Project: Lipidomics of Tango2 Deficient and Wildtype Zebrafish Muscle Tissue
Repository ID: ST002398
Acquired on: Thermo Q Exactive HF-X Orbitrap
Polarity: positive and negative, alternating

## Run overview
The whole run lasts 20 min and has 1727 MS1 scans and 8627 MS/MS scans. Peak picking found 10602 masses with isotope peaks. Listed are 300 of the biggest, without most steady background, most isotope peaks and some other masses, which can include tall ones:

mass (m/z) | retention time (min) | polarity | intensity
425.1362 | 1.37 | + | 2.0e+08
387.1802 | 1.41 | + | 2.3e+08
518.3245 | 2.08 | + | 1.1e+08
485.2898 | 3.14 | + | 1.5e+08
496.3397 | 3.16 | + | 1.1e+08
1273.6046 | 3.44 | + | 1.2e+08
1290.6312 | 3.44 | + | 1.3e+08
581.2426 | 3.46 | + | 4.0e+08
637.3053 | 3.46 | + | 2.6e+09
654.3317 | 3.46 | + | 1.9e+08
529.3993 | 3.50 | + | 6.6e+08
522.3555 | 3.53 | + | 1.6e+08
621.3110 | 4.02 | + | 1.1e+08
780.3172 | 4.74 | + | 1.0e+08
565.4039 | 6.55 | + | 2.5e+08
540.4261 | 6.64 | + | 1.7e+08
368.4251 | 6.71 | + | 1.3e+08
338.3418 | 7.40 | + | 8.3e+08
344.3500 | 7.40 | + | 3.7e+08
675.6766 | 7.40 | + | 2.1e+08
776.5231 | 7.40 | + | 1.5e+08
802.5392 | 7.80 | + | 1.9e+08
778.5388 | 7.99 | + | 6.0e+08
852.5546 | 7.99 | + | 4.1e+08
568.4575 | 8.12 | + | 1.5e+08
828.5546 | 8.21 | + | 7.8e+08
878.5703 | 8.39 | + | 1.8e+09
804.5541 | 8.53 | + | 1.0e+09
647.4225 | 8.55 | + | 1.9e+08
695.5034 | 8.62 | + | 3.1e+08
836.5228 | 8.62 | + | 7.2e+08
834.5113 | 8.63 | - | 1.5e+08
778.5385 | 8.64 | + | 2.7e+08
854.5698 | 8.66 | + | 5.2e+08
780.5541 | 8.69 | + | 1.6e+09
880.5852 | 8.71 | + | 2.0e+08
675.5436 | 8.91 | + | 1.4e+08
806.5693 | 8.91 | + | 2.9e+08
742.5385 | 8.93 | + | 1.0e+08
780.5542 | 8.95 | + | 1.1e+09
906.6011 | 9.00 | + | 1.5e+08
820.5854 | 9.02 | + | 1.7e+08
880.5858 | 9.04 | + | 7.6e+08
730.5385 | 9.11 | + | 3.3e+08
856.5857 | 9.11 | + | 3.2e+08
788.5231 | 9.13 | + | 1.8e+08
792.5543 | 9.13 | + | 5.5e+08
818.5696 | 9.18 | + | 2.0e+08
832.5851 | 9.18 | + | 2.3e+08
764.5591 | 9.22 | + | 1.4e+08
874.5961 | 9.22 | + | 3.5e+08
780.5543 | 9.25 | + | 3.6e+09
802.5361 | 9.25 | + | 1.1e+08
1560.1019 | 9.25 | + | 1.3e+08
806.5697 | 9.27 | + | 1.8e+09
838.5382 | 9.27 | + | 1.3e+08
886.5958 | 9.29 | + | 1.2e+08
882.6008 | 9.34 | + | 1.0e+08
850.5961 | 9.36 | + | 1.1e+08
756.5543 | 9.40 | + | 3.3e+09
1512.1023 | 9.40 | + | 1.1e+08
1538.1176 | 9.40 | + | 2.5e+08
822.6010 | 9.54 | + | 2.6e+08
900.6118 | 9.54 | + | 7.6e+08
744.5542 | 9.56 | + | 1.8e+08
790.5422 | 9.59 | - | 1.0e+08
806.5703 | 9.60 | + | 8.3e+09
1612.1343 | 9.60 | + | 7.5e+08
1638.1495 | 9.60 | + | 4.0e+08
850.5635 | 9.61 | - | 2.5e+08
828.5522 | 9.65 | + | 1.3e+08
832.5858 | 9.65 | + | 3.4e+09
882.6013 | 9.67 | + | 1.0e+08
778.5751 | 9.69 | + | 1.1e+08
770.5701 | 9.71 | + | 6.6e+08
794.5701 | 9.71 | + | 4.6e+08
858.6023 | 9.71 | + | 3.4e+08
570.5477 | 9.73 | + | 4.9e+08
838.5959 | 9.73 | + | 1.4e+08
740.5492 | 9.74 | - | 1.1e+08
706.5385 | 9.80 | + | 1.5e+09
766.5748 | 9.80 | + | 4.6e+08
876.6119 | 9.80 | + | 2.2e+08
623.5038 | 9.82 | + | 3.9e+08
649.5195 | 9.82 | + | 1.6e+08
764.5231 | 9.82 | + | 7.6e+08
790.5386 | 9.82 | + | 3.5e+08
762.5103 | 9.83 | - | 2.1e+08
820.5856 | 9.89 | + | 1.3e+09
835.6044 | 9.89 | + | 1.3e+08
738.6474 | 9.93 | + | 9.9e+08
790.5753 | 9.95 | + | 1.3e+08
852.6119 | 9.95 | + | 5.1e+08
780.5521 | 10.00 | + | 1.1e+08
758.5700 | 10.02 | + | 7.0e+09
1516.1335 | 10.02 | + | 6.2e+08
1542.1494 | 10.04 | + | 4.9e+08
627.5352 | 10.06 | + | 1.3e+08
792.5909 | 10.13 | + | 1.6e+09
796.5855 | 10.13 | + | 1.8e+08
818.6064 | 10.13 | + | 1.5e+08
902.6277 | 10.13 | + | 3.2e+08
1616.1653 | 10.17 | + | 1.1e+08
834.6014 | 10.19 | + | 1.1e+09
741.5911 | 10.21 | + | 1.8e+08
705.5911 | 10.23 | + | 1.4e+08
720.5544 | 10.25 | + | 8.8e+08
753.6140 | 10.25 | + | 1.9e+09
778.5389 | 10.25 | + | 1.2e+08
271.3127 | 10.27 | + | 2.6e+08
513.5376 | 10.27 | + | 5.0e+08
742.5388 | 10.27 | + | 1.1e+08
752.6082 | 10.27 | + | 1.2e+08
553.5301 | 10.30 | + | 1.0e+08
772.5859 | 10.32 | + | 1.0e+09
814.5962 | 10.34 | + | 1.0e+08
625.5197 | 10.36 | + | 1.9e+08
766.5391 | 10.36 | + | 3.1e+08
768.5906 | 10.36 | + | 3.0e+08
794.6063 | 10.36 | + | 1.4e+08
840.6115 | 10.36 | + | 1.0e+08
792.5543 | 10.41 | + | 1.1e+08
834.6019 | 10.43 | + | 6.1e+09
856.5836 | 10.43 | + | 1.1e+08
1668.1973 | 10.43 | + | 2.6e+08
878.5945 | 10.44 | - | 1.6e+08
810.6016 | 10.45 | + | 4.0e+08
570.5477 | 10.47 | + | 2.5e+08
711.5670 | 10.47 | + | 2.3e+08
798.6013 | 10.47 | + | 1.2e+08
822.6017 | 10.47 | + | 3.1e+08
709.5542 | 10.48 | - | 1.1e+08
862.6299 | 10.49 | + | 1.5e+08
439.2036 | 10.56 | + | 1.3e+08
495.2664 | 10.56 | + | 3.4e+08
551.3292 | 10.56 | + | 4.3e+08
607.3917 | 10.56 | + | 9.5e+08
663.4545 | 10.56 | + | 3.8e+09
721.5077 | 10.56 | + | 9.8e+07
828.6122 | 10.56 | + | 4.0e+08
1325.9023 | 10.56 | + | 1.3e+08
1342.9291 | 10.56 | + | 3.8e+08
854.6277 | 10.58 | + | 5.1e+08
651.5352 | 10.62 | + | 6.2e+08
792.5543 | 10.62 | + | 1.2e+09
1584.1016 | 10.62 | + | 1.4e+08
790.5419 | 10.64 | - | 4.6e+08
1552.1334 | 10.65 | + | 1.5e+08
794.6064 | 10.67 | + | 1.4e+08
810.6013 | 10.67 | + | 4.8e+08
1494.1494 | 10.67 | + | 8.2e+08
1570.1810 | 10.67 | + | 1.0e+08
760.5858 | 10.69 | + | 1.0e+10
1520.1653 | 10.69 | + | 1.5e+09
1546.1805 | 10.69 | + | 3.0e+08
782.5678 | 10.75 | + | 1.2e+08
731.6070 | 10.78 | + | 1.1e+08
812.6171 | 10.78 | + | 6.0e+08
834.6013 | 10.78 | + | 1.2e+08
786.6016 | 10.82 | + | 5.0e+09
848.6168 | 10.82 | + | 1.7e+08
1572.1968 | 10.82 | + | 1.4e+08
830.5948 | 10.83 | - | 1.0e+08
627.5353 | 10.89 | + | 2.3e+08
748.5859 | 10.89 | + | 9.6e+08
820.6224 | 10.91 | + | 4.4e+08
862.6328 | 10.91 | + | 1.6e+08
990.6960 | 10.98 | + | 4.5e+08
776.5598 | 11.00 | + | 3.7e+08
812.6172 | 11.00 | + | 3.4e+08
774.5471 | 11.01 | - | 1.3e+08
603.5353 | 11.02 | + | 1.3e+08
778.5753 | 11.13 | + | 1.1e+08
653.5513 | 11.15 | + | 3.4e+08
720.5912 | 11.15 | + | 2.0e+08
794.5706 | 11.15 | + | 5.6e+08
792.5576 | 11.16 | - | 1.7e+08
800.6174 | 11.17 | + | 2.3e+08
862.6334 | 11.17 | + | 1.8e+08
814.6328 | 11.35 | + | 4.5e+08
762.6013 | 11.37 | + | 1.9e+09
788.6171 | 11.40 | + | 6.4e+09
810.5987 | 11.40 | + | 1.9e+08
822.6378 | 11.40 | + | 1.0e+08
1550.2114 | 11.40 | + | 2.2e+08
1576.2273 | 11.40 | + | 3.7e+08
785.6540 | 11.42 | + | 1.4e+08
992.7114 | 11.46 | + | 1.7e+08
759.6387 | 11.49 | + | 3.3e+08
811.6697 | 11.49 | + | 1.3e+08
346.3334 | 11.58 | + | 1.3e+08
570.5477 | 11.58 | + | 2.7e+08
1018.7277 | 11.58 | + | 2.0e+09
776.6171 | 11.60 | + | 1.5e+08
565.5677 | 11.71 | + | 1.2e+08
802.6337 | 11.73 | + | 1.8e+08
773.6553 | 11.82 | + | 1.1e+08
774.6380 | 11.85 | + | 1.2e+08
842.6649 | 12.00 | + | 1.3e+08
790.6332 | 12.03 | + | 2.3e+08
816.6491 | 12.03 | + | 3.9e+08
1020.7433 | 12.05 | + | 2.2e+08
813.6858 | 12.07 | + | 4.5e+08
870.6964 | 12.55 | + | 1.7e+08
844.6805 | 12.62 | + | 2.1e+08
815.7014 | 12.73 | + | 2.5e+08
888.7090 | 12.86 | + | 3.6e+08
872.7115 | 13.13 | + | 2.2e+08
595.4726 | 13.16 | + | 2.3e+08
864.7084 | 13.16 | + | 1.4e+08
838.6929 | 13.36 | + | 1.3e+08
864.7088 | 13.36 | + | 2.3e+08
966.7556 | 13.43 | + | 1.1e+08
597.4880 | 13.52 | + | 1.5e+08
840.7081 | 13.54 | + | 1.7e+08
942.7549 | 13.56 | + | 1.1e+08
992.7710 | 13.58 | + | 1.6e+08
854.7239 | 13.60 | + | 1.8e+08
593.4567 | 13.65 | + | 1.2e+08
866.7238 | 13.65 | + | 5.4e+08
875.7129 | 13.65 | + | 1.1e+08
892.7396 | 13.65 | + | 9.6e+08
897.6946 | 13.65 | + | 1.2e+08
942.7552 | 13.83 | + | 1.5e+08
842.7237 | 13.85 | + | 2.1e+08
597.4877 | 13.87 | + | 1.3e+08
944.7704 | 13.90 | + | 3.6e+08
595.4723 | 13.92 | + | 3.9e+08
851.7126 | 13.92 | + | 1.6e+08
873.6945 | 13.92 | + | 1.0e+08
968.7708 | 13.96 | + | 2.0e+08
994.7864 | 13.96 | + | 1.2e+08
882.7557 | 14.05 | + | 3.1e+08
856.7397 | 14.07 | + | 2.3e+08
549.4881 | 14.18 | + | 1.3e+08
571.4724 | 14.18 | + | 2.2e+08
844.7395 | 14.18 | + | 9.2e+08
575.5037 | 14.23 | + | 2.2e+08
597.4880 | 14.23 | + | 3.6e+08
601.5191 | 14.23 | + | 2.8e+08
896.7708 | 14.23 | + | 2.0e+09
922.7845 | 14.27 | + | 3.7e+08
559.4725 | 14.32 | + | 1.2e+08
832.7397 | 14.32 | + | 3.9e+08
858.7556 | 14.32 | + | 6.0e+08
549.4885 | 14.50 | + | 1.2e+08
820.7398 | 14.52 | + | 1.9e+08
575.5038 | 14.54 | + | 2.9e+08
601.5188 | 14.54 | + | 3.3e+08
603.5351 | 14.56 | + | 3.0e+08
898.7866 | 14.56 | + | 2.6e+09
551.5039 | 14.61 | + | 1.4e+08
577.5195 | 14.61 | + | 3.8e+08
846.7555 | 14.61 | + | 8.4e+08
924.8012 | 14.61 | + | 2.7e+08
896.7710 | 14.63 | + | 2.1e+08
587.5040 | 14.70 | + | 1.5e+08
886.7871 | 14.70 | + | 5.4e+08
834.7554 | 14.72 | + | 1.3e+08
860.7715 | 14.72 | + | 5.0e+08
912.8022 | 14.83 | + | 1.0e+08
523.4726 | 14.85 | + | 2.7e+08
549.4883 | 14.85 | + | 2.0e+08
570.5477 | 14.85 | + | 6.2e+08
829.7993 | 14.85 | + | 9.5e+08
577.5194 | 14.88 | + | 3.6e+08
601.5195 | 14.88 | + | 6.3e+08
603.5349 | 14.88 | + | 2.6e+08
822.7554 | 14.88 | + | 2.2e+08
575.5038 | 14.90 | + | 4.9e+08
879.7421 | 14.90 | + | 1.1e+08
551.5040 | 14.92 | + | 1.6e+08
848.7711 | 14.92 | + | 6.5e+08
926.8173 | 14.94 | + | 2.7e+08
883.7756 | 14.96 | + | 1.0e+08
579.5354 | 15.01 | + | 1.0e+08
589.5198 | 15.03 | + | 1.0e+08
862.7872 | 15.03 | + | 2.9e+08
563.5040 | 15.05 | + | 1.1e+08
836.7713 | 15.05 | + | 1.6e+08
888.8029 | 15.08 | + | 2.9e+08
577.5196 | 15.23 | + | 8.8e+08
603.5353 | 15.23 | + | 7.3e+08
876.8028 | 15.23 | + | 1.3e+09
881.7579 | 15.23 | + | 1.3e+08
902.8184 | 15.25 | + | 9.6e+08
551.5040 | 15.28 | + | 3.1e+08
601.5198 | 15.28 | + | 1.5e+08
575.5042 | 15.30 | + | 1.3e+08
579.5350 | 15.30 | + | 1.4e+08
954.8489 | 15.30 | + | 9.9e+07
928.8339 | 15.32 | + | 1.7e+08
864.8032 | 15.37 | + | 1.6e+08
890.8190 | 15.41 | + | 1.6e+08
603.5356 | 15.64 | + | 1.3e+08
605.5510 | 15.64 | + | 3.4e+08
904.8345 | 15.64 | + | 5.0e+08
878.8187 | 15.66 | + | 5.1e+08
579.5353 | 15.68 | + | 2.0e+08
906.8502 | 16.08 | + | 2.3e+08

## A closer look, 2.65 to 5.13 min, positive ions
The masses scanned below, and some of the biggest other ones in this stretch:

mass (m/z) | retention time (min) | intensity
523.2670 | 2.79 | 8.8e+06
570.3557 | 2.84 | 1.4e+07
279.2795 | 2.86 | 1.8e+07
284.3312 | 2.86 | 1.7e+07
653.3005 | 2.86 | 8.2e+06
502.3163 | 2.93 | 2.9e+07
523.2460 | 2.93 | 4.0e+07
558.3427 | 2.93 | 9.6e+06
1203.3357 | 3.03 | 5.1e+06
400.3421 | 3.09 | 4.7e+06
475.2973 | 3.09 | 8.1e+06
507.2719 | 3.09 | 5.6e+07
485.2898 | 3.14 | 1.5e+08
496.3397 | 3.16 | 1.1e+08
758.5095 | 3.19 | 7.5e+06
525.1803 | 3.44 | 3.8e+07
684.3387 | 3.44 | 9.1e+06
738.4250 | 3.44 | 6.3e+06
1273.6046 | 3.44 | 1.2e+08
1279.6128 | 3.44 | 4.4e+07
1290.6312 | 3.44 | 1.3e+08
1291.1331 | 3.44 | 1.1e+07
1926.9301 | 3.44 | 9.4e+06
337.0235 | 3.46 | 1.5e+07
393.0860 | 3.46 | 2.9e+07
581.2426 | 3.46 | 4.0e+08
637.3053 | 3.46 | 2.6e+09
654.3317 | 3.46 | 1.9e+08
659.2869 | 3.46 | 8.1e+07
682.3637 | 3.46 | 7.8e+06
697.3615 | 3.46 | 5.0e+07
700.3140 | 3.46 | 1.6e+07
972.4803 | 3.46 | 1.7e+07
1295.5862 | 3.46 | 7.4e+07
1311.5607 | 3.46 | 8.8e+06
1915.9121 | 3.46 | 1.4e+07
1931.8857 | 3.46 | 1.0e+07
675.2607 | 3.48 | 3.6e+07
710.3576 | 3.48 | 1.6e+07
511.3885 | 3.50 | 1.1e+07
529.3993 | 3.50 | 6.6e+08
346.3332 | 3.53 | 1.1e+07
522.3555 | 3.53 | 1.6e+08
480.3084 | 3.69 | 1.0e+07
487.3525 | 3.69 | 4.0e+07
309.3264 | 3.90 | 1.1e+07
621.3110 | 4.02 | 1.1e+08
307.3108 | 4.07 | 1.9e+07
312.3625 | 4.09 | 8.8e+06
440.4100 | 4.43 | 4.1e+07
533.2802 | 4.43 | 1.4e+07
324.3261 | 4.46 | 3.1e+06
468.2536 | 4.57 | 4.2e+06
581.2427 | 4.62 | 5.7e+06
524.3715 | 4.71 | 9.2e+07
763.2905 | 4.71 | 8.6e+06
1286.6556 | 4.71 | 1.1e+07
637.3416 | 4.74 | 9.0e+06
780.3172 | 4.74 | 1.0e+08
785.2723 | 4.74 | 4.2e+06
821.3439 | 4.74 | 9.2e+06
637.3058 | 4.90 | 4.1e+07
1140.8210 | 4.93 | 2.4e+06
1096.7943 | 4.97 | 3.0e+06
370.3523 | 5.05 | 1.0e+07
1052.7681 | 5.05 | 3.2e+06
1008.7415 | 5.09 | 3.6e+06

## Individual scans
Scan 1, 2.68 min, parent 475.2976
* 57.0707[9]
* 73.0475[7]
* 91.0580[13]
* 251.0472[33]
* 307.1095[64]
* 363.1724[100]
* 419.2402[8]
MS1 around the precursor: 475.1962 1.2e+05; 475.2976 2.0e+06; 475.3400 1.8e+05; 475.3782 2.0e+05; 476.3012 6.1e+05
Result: Tentatively bis(2,4-ditert-butylphenyl) hydrogen phosphate, CC(C)(C)c1ccc(OP(=O)(O)Oc2ccc(C(C)(C)C)cc2C(C)(C)C)c(C(C)(C)C)c1 (C28H43O4P, [M+H]+). Likely class: Organic phosphoric acids and derivatives.
Assigned peaks: 363.1724 C20H28O4P+ | 307.1095 C16H20O4P+ | 251.0472 C12H12O4P+ | 57.0707 C4H9+
Possible structures for C28H43O4P [M+H]+ (probability): bis(2,4-ditert-butylphenyl) hydrogen phosphate, CC(C)(C)c1ccc(OP(=O)(O)Oc2ccc(C(C)(C)C)cc2C(C)(C)C)c(C(C)(C)C)c1: 58% | something else: 42%

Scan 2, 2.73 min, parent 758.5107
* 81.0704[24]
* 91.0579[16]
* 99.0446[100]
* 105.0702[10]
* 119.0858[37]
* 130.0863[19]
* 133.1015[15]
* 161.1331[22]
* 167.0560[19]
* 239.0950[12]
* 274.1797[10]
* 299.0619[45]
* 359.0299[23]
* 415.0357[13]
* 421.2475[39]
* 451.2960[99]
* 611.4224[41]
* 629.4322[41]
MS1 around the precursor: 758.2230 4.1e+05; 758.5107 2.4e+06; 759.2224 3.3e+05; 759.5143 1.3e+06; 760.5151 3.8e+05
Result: Fragments with one fitting formula: 161.1331 C12H17+, 133.1015 C10H13+, 119.0858 C9H11+, 105.0702 C8H9+, 99.0446 C5H7O2+, 81.0704 C6H9+. Formula: undetermined. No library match.

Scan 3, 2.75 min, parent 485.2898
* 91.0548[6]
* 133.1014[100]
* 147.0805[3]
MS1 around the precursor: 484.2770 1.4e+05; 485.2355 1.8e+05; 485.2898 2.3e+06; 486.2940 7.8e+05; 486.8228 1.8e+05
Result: Tentatively CCCc1ccc(C2OC(C(O)CO)C3OC(c4ccc(CCC)cc4)OC(CCC)C3O2)cc1 (C29H40O6, [M+H]+). Likely class: Benzene and substituted derivatives.
Assigned peaks: 133.1014 C10H13+ | 91.0548 C7H7+
Possible structures for C29H40O6 [M+H]+ (probability): CCCc1ccc(C2OC(C(O)CO)C3OC(c4ccc(CCC)cc4)OC(CCC)C3O2)cc1: 58% | something else: 42%

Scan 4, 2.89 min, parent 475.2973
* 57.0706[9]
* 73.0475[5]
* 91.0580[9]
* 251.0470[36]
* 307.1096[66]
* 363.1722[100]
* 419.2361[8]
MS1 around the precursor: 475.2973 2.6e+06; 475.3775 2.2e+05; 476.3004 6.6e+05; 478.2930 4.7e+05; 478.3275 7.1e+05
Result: Tentatively bis(2,4-ditert-butylphenyl) hydrogen phosphate, CC(C)(C)c1ccc(OP(=O)(O)Oc2ccc(C(C)(C)C)cc2C(C)(C)C)c(C(C)(C)C)c1 (C28H43O4P, [M+H]+). Likely class: Organic phosphoric acids and derivatives.
Assigned peaks: 419.2361 C24H36O4P+ (loss of C4H8) | 363.1722 C20H28O4P+ | 307.1096 C16H20O4P+ | 251.0470 C12H12O4P+ | 57.0706 C4H9+
Possible structures for C28H43O4P [M+H]+ (probability): bis(2,4-ditert-butylphenyl) hydrogen phosphate, CC(C)(C)c1ccc(OP(=O)(O)Oc2ccc(C(C)(C)C)cc2C(C)(C)C)c(C(C)(C)C)c1: 59% | something else: 41%

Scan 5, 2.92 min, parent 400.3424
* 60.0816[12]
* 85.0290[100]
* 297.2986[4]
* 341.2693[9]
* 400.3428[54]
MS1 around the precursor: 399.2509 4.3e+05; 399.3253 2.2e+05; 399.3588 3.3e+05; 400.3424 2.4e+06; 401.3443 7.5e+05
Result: Composition C23H46NO4+; not identified further. Likely class: Fatty Acyls.
Assigned peaks: 400.3428 C23H46NO4+ (precursor) | 341.2693 C20H37O4+ (loss of C3H9N) | 85.0290 C4H5O2+ | 60.0816 C3H10N+

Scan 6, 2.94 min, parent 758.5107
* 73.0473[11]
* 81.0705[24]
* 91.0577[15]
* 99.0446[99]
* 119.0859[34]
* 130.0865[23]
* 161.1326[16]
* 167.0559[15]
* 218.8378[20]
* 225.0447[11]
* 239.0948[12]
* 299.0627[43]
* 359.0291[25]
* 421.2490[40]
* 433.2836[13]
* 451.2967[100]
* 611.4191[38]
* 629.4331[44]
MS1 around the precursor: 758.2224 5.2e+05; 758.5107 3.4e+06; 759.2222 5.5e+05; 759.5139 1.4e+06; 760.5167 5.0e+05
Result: Fragments with one fitting formula: 161.1326 C12H17+, 119.0859 C9H11+, 99.0446 C5H7O2+, 81.0705 C6H9+. Formula: undetermined. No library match.

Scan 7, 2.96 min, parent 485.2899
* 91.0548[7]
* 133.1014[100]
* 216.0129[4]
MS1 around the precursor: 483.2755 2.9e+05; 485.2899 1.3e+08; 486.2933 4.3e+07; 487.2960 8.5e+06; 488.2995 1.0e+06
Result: Tentatively CCCc1ccc(C2OC(C(O)CO)C3OC(c4ccc(CCC)cc4)OC(CCC)C3O2)cc1 (C29H40O6, [M+H]+). Likely class: Benzene and substituted derivatives.
Assigned peaks: 133.1014 C10H13+ | 91.0548 C7H7+
Possible structures for C29H40O6 [M+H]+ (probability): CCCc1ccc(C2OC(C(O)CO)C3OC(c4ccc(CCC)cc4)OC(CCC)C3O2)cc1: 58% | something else: 42%

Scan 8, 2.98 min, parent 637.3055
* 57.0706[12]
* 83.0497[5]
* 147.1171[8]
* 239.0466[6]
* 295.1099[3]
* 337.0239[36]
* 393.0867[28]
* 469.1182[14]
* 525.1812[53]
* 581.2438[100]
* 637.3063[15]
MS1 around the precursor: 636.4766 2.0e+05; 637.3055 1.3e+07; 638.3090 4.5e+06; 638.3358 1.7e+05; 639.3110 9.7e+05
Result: Tentative composition C33H51O8P2+. Likely class: Organic phosphoric acids and derivatives.
Assigned peaks: 637.3063 C33H51O8P2+ (precursor) | 581.2438 C29H43O8P2+ (loss of C4H8) | 525.1812 C25H35O8P2+ | 469.1182 C21H27O8P2+ | 393.0867 C15H23O8P2+ | 337.0239 C11H15O8P2+ | 147.1171 C11H15+ | 83.0497 C5H7O+ | 57.0706 C4H9+

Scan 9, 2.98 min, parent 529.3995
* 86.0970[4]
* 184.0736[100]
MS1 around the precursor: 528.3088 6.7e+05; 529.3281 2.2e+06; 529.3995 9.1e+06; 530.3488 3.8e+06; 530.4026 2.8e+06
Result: Formula candidates: C25H58N2O7P+ 0.28; C32H53N2O4+ 0.15. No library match.

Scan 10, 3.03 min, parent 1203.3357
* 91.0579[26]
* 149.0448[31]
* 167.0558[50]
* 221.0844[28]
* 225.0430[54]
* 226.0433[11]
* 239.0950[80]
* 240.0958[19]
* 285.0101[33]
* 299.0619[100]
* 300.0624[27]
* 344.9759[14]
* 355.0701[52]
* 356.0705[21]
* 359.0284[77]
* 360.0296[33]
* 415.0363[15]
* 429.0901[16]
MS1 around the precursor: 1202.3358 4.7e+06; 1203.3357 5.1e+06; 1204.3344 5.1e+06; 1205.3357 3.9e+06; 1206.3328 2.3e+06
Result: Likely siloxane background ion.

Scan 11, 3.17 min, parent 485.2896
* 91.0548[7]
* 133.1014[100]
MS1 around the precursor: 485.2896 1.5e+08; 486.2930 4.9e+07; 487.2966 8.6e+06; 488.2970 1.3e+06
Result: [M+H]+ of C29H40O6; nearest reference CCCc1ccc(C2OC(C(O)CO)C3OC(c4ccc(CCC)cc4)OC(CCC)C3O2)cc1, or a close isomer. Belongs to Benzene and substituted derivatives.
Assigned peaks: 133.1014 C10H13+ | 91.0548 C7H7+

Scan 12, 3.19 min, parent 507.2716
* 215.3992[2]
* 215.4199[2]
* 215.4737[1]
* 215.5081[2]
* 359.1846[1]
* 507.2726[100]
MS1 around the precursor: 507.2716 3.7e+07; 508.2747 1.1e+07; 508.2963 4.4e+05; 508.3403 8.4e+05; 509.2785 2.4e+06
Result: This mass peaks at the same time as that of scan 3, and together they fit one molecule, C29H40O6, as [M+H]+ there and [M+Na]+ here. That would make the ion C29H40NaO6+.

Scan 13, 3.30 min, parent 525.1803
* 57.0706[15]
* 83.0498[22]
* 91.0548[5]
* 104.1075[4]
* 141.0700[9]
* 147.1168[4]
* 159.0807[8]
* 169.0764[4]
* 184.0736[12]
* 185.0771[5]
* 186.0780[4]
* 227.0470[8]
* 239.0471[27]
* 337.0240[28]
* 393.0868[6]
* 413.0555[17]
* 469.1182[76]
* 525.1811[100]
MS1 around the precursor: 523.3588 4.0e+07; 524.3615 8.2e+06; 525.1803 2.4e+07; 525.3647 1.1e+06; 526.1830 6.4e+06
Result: This mass peaks at the same time as that of scan 8, whose fragments include this mass, so it may be a piece formed before the scan. Going by this scan only: Likely formula C25H34O8P2 ([M+H]+, ion C25H35O8P2+). This scan alone may not settle the call.
Assigned peaks: 525.1811 C25H35O8P2+ (precursor) | 469.1182 C21H27O8P2+ (loss of C4H8) | 413.0555 C17H19O8P2+ | 393.0868 C15H23O8P2+ | 337.0240 C11H15O8P2+ | 239.0471 C11H12O4P+ | 227.0470 C10H12O4P+ | 159.0807 C11H11O+ | 147.1168 C11H15+ | 141.0700 C11H9+ | 91.0548 C7H7+ | 83.0498 C5H7O+ | 57.0706 C4H9+
Possible structures for C25H34O8P2 [M+H]+ (probability): CC(C)(C)c1ccc(OP2(=O)OCC3(CO2)COP(=O)(Oc2ccc(C(C)(C)C)cc2)OC3)cc1 (in silico): 7% | CC(C)(C)c1ccccc1OP1(=O)OCC2(CO1)COP(=O)(Oc1ccccc1C(C)(C)C)OC2 (in silico): 3% | something else: 90%

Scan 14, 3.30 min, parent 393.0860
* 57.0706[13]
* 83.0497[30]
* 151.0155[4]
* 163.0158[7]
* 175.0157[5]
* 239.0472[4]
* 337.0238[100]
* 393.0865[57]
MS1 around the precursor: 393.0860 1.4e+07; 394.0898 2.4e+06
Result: This mass peaks at the same time as that of scan 8, which has this ion among its fragments, so it may be a piece broken off in the ion source. Without that clue: Precursor loses C4H8 to 337.0238. Fragments with one fitting formula: 83.0497 C5H7O+, 57.0706 C4H9+. Formula: undetermined. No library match.

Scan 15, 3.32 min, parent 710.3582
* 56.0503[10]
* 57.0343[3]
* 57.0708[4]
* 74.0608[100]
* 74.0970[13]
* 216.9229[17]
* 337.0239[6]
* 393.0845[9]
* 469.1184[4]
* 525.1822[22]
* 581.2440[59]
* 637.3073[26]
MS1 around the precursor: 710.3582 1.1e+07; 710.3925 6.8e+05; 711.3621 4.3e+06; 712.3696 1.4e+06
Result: Fragments with one fitting formula: 74.0970 C4H12N+, 74.0608 C3H8NO+, 56.0503 C3H6N+. Formula: undetermined. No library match.

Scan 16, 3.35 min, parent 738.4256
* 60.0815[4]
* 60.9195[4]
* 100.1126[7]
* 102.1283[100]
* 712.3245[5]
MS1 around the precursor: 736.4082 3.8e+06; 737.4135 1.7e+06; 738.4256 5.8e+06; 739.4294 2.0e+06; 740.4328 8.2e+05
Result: Fragments with one fitting formula: 102.1283 C6H16N+, 100.1126 C6H14N+. Formula candidates: C35H64NO15+ 0.14. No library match.

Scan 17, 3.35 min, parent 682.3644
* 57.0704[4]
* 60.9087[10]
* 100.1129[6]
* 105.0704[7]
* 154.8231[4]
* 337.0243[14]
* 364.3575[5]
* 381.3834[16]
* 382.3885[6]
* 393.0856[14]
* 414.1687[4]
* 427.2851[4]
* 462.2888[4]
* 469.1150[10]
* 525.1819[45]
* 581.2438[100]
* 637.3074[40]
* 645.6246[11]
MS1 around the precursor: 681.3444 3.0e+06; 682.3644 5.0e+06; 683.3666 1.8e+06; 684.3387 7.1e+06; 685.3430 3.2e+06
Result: Precursor loses C2H7N to 637.3074. Fragments with one fitting formula: 105.0704 C8H9+, 100.1129 C6H14N+. Formula: undetermined. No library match.

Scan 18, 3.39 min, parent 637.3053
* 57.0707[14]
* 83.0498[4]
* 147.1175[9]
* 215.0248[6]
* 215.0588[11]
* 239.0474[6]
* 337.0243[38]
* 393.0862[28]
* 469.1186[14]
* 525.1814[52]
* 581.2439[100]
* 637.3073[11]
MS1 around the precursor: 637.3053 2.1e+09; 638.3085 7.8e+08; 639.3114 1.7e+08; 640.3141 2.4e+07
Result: Tentative composition C33H51O8P2+. Likely class: Organic phosphoric acids and derivatives.
Assigned peaks: 637.3073 C33H51O8P2+ (precursor) | 581.2439 C29H43O8P2+ (loss of C4H8) | 525.1814 C25H35O8P2+ | 469.1186 C21H27O8P2+ | 393.0862 C15H23O8P2+ | 337.0243 C11H15O8P2+ | 239.0474 C11H12O4P+ | 215.0248 C5H13O5P2+ | 147.1175 C11H15+ | 83.0498 C5H7O+ | 57.0707 C4H9+

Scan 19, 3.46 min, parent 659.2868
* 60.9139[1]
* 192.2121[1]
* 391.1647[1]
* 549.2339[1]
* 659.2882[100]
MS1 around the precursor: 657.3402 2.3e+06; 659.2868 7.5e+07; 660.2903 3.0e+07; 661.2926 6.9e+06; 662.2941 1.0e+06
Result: This mass peaks at the same time as that of scan 8, and together they fit one molecule, C33H50O8P2, as [M+H]+ there and [M+Na]+ here. Tentatively CC(C)(C)c1ccc(OP2(=O)OCC3(CO2)COP(=O)(Oc2ccc(C(C)(C)C)cc2C(C)(C)C)OC3)c(C(C)(C)C)c1 (C33H50O8P2, [M+Na]+). This ion alone may not settle the call.

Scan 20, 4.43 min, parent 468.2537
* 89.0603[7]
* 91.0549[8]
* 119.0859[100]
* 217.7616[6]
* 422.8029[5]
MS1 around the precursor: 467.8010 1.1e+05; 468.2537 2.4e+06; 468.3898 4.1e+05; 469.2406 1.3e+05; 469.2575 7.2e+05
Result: Formula candidates: C31H34NO3+ 0.78. If right, neutral C31H33NO3, [M+H]+. Under C31H34NO3+: fragment formulas: 119.0859 C9H11+, 91.0549 C7H7+. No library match.

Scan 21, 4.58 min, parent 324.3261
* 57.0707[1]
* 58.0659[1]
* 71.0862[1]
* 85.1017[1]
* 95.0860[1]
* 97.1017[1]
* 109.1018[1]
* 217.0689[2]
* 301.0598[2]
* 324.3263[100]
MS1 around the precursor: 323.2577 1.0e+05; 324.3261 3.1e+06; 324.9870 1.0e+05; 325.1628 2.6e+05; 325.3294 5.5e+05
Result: Tentative composition C21H42NO+.
Assigned peaks: 324.3263 C21H42NO+ (precursor) | 109.1018 C8H13+ | 97.1017 C7H13+ | 95.0860 C7H11+ | 85.1017 C6H13+ | 71.0862 C5H11+ | 58.0659 C3H8N+ | 57.0707 C4H9+

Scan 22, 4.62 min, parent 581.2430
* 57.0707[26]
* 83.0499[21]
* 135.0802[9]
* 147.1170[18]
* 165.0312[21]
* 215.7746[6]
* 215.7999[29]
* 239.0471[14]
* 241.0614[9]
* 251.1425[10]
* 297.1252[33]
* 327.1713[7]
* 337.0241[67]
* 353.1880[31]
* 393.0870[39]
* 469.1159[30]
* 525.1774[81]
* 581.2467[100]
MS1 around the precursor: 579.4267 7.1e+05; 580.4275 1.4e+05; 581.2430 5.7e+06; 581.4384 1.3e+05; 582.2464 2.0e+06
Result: Fragments with one fitting formula: 147.1170 C11H15+, 83.0499 C5H7O+, 57.0707 C4H9+. Formula: undetermined. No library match. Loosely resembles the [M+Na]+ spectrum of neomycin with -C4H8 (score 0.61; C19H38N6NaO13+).

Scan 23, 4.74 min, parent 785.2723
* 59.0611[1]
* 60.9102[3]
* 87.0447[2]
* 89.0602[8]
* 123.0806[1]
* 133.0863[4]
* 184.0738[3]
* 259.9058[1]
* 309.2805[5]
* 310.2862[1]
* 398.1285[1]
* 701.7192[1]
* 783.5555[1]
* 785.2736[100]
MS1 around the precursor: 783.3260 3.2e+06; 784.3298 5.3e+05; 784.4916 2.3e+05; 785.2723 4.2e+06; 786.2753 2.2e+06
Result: Fragments with one fitting formula: 89.0602 C4H9O2+, 87.0447 C4H7O2+, 59.0611 C2H7N2+. Often a marker: 89.0602 (polyethylene glycol unit); isomers are possible. Formula: undetermined. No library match.

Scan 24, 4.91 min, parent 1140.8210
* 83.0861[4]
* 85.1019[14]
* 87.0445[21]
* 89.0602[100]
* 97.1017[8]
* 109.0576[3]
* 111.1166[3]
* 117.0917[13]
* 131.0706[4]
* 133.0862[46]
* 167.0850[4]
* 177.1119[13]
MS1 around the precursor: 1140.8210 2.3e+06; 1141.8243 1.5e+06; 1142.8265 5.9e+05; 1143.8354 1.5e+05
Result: Tentatively Polyethylene glycol cetyl ether, CCCCCCCCCCCCCCCCOCCOCCOCCOCCOCCOCCOCCOCCOCCOCCOCCOCCOCCOCCOCCOCCOCCOCCOCCOCCO or a related isomer (C56H114O21, [M+NH4]+).
Assigned peaks: 133.0862 C6H13O3+ | 131.0706 C6H11O3+ | 117.0917 C6H13O2+ | 97.1017 C7H13+ | 89.0602 C4H9O2+ | 87.0445 C4H7O2+ | 85.1019 C6H13+ | 83.0861 C6H11+
Possible structures for C56H114O21 [M+NH4]+ (probability): Polyethylene glycol cetyl ether, CCCCCCCCCCCCCCCCOCCOCCOCCOCCOCCOCCOCCOCCOCCOCCOCCOCCOCCOCCOCCOCCOCCOCCOCCOCCO: 37% | something else: 63%

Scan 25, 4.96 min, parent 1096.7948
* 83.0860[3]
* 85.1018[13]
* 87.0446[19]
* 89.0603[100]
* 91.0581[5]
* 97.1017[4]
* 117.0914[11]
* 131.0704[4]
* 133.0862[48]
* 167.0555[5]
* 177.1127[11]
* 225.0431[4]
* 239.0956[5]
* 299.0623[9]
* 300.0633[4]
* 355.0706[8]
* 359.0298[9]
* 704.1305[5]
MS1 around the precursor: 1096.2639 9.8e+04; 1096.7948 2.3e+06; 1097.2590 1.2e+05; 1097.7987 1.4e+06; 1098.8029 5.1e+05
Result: Tentatively CCCCCCCCCCCCCCCCOCCOCCOCCOCCOCCOCCOCCOCCOCCOCCOCCOCCOCCOCCOCCOCCOCCOCCOCCO or a related isomer (C54H110O20, [M+NH4]+).
Assigned peaks: 299.0623 C9H15O11+ | 177.1127 C8H17O4+ | 167.0555 C5H11O6+ | 133.0862 C6H13O3+ | 117.0914 C6H13O2+ | 89.0603 C4H9O2+ | 87.0446 C4H7O2+ | 85.1018 C6H13+
Possible structures for C54H110O20 [M+NH4]+ (probability): CCCCCCCCCCCCCCCCOCCOCCOCCOCCOCCOCCOCCOCCOCCOCCOCCOCCOCCOCCOCCOCCOCCOCCOCCO: 36% | something else: 64%

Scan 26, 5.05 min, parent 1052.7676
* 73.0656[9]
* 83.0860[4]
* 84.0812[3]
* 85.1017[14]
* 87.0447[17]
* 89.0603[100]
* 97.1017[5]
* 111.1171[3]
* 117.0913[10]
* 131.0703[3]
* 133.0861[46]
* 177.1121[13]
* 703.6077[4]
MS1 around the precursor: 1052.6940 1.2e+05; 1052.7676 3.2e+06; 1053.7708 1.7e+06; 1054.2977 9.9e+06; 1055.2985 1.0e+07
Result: Tentatively CCCCCCCCCCCCCCCCOCCOCCOCCOCCOCCOCCOCCOCCOCCOCCOCCOCCOCCOCCOCCOCCOCCOCCO or a related isomer (C52H106O19, [M+NH4]+). Likely class: Organooxygen compounds.
Assigned peaks: 177.1121 C8H17O4+ | 133.0861 C6H13O3+ | 117.0913 C6H13O2+ | 97.1017 C7H13+ | 89.0603 C4H9O2+ | 87.0447 C4H7O2+ | 85.1017 C6H13+ | 73.0656 C4H9O+

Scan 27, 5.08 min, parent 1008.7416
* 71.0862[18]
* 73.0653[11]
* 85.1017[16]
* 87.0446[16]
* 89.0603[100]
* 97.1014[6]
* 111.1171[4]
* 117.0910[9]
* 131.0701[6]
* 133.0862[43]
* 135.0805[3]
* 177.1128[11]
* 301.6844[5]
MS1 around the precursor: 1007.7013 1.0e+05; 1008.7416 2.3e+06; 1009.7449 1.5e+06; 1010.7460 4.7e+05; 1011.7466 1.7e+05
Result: Tentatively CCCCCCCCCCCCCCCCOCCOCCOCCOCCOCCOCCOCCOCCOCCOCCOCCOCCOCCOCCOCCOCCOCCO or a related isomer (C50H102O18, [M+NH4]+).
Assigned peaks: 177.1128 C8H17O4+ | 133.0862 C6H13O3+ | 131.0701 C6H11O3+ | 117.0910 C6H13O2+ | 97.1014 C7H13+ | 89.0603 C4H9O2+ | 87.0446 C4H7O2+ | 85.1017 C6H13+ | 73.0653 C4H9O+ | 71.0862 C5H11+

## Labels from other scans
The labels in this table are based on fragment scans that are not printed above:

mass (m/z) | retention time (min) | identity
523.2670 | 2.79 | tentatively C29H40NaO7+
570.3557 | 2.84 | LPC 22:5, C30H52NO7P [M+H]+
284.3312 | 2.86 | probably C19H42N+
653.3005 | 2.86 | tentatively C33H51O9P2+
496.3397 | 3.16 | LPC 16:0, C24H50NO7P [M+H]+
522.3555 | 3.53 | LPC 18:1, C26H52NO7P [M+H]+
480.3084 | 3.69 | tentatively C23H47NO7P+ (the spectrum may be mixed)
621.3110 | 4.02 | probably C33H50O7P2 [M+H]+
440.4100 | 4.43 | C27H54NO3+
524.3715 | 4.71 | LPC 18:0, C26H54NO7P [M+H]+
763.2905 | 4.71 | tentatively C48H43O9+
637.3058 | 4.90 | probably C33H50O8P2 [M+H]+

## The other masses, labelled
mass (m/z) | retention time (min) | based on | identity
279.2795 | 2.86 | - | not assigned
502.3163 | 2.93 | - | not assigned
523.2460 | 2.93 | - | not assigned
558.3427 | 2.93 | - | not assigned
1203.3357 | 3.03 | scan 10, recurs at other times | probably a siloxane background ion (perhaps background, or a peak's tail)
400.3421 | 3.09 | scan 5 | C23H46NO4+
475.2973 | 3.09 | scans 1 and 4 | tentatively bis(2,4-ditert-butylphenyl) hydrogen phosphate, C28H43O4P [M+H]+, usually a lab contaminant
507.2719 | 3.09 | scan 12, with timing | probably [M+Na]+ of the molecule that gives 485.2898 (C29H40O6)
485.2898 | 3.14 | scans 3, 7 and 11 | tentatively CCCc1ccc(C2OC(C(O)CO)C3OC(c4ccc(CCC)cc4)OC(CCC)C3O2)cc1, C29H40O6 [M+H]+
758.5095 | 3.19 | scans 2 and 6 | not assigned
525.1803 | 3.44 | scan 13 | probably C25H34O8P2 [M+H]+
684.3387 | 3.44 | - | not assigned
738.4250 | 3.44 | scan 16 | not assigned
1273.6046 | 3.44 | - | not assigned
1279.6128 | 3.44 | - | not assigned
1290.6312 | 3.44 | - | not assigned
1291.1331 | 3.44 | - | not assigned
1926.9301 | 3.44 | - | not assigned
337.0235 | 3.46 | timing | probably an in-source fragment of the molecule that gives 525.1803 (C25H34O8P2)
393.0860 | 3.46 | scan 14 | not assigned
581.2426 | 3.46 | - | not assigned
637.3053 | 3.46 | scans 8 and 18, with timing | probably [M+H]+ of the molecule that gives 659.2869 (C33H50O8P2), usually a lab contaminant
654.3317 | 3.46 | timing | probably [M+NH4]+ of the molecule that gives 659.2869 (C33H50O8P2), usually a lab contaminant
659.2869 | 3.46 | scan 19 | tentatively CC(C)(C)c1ccc(OP2(=O)OCC3(CO2)COP(=O)(Oc2ccc(C(C)(C)C)cc2C(C)(C)C)OC3)c(C(C)(C)C)c1, C33H50O8P2 [M+Na]+, usually a lab contaminant
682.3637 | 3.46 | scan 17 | not assigned
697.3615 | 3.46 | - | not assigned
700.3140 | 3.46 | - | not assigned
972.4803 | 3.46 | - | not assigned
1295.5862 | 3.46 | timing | probably [2M+Na]+ of the molecule that gives 659.2869 (C33H50O8P2), usually a lab contaminant
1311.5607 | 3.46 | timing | probably [2M+K]+ of the molecule that gives 659.2869 (C33H50O8P2), usually a lab contaminant
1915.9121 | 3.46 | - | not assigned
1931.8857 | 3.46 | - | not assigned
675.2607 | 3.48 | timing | probably [M+K]+ of the molecule that gives 659.2869 (C33H50O8P2), usually a lab contaminant
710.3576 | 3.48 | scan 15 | not assigned
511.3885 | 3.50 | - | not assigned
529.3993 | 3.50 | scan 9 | not assigned
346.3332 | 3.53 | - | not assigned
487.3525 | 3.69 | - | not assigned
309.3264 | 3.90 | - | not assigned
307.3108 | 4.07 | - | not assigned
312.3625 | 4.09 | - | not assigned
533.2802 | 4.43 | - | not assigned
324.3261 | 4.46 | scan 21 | tentatively C21H42NO+
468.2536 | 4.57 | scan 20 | not assigned
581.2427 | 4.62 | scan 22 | not assigned
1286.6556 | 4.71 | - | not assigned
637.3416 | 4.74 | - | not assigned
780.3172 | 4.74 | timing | probably [M+NH4]+ of the molecule that gives 763.2905 (tentatively C48H42O9)
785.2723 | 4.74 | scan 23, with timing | probably [M+Na]+ of the molecule that gives 763.2905 (tentatively C48H42O9)
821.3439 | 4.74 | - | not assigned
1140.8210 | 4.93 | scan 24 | tentatively Polyethylene glycol cetyl ether or an isomer, C56H114O21 [M+NH4]+, usually a lab contaminant
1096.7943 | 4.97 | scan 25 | tentatively CCCCCCCCCCCCCCCCOCCOCCOCCOCCOCCOCCOCCOCCOCCOCCOCCOCCOCCOCCOCCOCCOCCOCCOCCO or an isomer, C54H110O20 [M+NH4]+, usually a lab contaminant
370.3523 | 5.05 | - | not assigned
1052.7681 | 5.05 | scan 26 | tentatively CCCCCCCCCCCCCCCCOCCOCCOCCOCCOCCOCCOCCOCCOCCOCCOCCOCCOCCOCCOCCOCCOCCOCCO or an isomer, C52H106O19 [M+NH4]+, usually a lab contaminant
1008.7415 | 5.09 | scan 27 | tentatively CCCCCCCCCCCCCCCCOCCOCCOCCOCCOCCOCCOCCOCCOCCOCCOCCOCCOCCOCCOCCOCCOCCO or an isomer, C50H102O18 [M+NH4]+, usually a lab contaminant

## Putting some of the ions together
- At 3.14 min, 2 masses probably come from one molecule, tentatively CCCc1ccc(C2OC(C(O)CO)C3OC(c4ccc(CCC)cc4)OC(CCC)C3O2)cc1 (C29H40O6): 485.2898 [M+H]+ and 507.2719 [M+Na]+.
- At 3.44 min, 2 masses probably come from one molecule, C25H34O8P2: 525.1803 [M+H]+ and 337.0235 fragment.
- At 3.46 min, 6 masses probably come from one molecule, tentatively CC(C)(C)c1ccc(OP2(=O)OCC3(CO2)COP(=O)(Oc2ccc(C(C)(C)C)cc2C(C)(C)C)OC3)c(C(C)(C)C)c1 (C33H50O8P2), usually a lab contaminant: 659.2869 [M+Na]+, 637.3053 [M+H]+, 654.3317 [M+NH4]+, 675.2607 [M+K]+, 1295.5862 [2M+Na]+ and 1311.5607 [2M+K]+.
- At 4.71 min, 3 masses probably come from one molecule, C48H42O9: 763.2905 [M+H]+, 785.2723 [M+Na]+ and 780.3172 [M+NH4]+.